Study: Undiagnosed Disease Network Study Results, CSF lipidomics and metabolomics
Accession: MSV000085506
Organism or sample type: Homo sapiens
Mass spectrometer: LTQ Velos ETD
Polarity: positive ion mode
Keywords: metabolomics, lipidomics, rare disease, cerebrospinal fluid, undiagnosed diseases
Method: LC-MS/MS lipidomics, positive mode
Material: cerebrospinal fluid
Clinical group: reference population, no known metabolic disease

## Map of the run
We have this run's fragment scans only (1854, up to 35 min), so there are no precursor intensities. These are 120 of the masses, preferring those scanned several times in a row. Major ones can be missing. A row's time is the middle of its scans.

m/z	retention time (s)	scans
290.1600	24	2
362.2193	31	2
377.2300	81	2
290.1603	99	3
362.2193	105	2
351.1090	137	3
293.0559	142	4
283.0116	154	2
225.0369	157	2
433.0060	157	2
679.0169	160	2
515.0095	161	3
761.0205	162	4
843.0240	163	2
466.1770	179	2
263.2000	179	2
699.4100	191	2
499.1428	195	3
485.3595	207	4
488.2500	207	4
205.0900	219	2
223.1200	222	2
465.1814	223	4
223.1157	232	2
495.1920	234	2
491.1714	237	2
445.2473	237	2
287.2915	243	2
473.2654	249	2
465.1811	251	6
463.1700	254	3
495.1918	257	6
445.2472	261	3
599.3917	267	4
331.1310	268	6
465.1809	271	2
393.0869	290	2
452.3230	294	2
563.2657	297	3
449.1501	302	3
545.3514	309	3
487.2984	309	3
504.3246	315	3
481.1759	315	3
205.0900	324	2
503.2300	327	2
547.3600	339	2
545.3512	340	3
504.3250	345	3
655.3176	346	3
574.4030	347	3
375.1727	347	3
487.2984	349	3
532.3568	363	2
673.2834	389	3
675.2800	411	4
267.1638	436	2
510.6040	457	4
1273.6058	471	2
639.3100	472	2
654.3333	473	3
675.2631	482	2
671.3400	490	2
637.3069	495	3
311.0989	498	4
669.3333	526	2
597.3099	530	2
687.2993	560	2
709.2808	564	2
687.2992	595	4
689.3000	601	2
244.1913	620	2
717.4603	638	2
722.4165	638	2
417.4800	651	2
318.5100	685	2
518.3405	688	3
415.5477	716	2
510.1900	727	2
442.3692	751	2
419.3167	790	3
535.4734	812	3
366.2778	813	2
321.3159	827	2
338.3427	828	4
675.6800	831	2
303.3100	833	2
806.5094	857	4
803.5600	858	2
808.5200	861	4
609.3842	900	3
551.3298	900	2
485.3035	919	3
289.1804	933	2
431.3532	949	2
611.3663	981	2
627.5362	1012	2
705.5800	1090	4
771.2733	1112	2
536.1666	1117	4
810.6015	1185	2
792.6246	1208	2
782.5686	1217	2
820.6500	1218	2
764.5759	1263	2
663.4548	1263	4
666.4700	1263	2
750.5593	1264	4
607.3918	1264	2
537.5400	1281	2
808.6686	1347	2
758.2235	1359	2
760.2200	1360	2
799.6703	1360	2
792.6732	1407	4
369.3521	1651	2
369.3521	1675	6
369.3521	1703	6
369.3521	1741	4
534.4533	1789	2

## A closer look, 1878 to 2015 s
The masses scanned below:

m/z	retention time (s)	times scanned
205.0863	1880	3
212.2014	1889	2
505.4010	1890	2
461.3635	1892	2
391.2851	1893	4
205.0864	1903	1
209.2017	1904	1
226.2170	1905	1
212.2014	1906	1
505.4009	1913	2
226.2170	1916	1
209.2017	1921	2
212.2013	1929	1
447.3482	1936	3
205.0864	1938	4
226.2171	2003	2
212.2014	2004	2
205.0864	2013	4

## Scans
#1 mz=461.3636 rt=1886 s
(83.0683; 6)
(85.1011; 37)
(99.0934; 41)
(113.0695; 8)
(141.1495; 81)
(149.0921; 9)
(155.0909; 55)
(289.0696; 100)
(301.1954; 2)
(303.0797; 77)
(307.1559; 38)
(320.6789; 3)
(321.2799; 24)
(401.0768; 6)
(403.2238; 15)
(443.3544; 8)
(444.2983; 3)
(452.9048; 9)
Best ion formula, uncertain: C29H49O4+. Another ion of the same compound would help confirm this. Some main peaks are unassigned, so the spectrum may be mixed.

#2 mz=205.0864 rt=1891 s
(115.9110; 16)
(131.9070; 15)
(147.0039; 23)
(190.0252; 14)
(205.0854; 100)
Best ion formula, uncertain: C12H13O3+.

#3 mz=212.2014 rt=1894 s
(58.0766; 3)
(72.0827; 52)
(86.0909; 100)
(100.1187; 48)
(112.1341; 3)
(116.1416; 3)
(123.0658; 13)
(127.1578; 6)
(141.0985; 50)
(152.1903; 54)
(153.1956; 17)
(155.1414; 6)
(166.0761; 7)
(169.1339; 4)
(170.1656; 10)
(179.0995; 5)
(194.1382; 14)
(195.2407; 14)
Best ion formula, uncertain: C13H26NO+. Some main peaks are unassigned, so the spectrum may be mixed.

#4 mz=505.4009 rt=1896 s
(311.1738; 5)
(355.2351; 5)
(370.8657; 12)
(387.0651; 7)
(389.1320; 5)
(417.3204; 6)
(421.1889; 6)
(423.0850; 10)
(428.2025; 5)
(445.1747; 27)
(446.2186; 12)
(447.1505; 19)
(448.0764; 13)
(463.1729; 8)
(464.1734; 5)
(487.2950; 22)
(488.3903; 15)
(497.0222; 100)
Best ion formula, uncertain: C30H53N2O4+. A better scan would help confirm this. Some main peaks are unassigned, so the spectrum may be mixed.

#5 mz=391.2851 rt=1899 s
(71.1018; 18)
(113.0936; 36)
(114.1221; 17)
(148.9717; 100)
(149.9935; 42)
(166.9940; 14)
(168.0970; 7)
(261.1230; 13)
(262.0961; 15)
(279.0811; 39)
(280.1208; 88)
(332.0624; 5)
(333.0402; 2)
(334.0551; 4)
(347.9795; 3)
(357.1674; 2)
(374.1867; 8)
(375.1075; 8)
Best ion formula, uncertain: C24H39O4+. Some main peaks are unassigned, so the spectrum may be mixed.

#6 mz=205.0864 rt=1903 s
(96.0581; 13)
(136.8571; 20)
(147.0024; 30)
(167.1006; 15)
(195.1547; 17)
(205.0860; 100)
Best ion formula, uncertain: C12H13O3+.

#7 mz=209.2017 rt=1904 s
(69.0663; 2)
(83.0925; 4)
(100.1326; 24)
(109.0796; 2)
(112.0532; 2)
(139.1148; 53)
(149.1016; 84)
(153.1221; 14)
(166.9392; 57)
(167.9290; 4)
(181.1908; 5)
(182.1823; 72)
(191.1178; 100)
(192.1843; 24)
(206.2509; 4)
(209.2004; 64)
Best ion formula, uncertain: C13H25N2+. A better scan would help confirm this. Some main peaks are unassigned, so the spectrum may be mixed.

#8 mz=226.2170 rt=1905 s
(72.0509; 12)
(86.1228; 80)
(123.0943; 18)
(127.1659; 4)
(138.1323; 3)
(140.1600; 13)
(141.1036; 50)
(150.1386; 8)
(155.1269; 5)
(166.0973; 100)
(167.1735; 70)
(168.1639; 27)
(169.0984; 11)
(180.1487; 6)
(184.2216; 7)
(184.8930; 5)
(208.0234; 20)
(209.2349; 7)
Best ion formula, uncertain: C14H28NO+. A better scan would help confirm this. Some main peaks are unassigned, so the spectrum may be mixed.

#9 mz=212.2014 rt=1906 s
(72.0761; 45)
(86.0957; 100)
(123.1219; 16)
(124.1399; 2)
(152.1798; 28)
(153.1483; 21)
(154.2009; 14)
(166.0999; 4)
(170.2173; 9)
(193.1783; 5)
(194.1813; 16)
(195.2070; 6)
Best ion formula, uncertain: C13H26NO+.

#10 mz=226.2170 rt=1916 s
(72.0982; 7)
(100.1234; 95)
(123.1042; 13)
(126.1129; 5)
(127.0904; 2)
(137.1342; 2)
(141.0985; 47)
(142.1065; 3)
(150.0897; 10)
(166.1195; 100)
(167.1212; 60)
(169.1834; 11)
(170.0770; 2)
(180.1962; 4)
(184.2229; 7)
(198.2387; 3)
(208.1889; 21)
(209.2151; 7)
Best ion formula, uncertain: C14H28NO+. A better scan would help confirm this.

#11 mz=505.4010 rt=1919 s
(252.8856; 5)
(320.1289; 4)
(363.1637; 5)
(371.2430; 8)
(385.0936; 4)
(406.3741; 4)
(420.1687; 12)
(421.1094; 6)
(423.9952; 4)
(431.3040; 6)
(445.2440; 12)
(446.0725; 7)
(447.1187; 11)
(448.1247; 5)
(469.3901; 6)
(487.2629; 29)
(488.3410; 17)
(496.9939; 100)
Best ion formula, uncertain: C30H53N2O4+. A better scan would help confirm this. Some main peaks are unassigned, so the spectrum may be mixed.

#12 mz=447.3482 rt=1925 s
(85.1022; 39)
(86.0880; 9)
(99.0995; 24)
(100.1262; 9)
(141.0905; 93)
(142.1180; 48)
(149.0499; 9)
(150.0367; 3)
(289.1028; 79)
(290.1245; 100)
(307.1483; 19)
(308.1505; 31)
Best ion formula, uncertain: C28H47O4+. A better scan would help confirm this. Some main peaks are unassigned, so the spectrum may be mixed.

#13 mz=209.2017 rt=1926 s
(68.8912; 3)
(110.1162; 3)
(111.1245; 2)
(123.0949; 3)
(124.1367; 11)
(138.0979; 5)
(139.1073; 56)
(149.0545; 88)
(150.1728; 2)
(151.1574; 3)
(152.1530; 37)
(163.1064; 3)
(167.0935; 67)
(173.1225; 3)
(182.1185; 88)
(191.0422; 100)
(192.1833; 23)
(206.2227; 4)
Best ion formula, uncertain: C13H25N2+. A better scan would help confirm this. Some main peaks are unassigned, so the spectrum may be mixed.

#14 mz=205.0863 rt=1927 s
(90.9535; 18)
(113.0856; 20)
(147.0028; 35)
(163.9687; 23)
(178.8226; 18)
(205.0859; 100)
Best ion formula, uncertain: C12H13O3+.

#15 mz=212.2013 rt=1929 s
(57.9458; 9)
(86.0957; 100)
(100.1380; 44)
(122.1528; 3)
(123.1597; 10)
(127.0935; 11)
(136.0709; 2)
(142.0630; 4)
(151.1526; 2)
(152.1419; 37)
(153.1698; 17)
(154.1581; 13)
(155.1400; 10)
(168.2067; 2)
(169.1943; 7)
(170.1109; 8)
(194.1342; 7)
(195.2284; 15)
Likely formula C13H25NO ([M+H]+, ion C13H26NO+).

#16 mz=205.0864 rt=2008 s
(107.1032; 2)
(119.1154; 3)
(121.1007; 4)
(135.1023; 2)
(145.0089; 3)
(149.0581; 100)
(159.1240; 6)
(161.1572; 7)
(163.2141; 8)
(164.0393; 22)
Best ion formula, uncertain: C12H13O3+. A better scan would help confirm this. Some main peaks are unassigned, so the spectrum may be mixed.

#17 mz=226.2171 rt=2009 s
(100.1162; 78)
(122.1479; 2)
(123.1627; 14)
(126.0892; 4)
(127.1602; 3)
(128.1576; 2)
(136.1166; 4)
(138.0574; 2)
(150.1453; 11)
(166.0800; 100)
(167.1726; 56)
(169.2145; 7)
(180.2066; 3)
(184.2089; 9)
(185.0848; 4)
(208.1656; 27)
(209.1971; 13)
Best ion formula, uncertain: C14H28NO+. A better scan would help confirm this. Some main peaks are unassigned, so the spectrum may be mixed.

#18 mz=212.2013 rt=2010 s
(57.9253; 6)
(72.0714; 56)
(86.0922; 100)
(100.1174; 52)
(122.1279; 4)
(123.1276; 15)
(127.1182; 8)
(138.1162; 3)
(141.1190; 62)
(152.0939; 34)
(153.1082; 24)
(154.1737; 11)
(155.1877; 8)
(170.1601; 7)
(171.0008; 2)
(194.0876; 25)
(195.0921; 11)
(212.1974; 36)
Best ion formula, uncertain: C13H26NO+. A better scan would help confirm this. Some main peaks are unassigned, so the spectrum may be mixed.

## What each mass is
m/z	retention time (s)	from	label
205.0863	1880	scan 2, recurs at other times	tentatively C12H13O3+ (perhaps background, or a peak's tail)
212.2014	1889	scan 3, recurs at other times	tentatively C13H26NO+ (the spectrum may be mixed) (perhaps background, or a peak's tail)
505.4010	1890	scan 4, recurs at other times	tentatively C30H53N2O4+ (the spectrum may be mixed) (perhaps background, or a peak's tail)
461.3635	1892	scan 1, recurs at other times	tentatively C29H49O4+ (the spectrum may be mixed) (perhaps background, or a peak's tail)
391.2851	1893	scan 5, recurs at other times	tentatively C24H39O4+ (the spectrum may be mixed) (perhaps background, or a peak's tail)
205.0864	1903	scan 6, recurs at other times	tentatively C12H13O3+ (perhaps background, or a peak's tail)
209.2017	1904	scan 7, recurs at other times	tentatively C13H25N2+ (the spectrum may be mixed) (perhaps background, or a peak's tail)
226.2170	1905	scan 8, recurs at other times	tentatively C14H28NO+ (the spectrum may be mixed) (perhaps background, or a peak's tail)
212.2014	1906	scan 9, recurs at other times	tentatively C13H26NO+ (perhaps background, or a peak's tail)
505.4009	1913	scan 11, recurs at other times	tentatively C30H53N2O4+ (the spectrum may be mixed) (perhaps background, or a peak's tail)
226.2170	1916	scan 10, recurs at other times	tentatively C14H28NO+ (perhaps background, or a peak's tail)
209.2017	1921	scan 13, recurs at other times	tentatively C13H25N2+ (the spectrum may be mixed) (perhaps background, or a peak's tail)
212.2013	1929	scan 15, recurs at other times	probably C13H25NO [M+H]+ (perhaps background, or a peak's tail)
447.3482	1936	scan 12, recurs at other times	tentatively C28H47O4+ (the spectrum may be mixed) (perhaps background, or a peak's tail)
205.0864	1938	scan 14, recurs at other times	tentatively C12H13O3+ (perhaps background, or a peak's tail)
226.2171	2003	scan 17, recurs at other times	tentatively C14H28NO+ (the spectrum may be mixed) (perhaps background, or a peak's tail)
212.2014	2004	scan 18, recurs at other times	tentatively C13H26NO+ (the spectrum may be mixed) (perhaps background, or a peak's tail)
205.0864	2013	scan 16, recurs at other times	tentatively C12H13O3+ (the spectrum may be mixed) (perhaps background, or a peak's tail)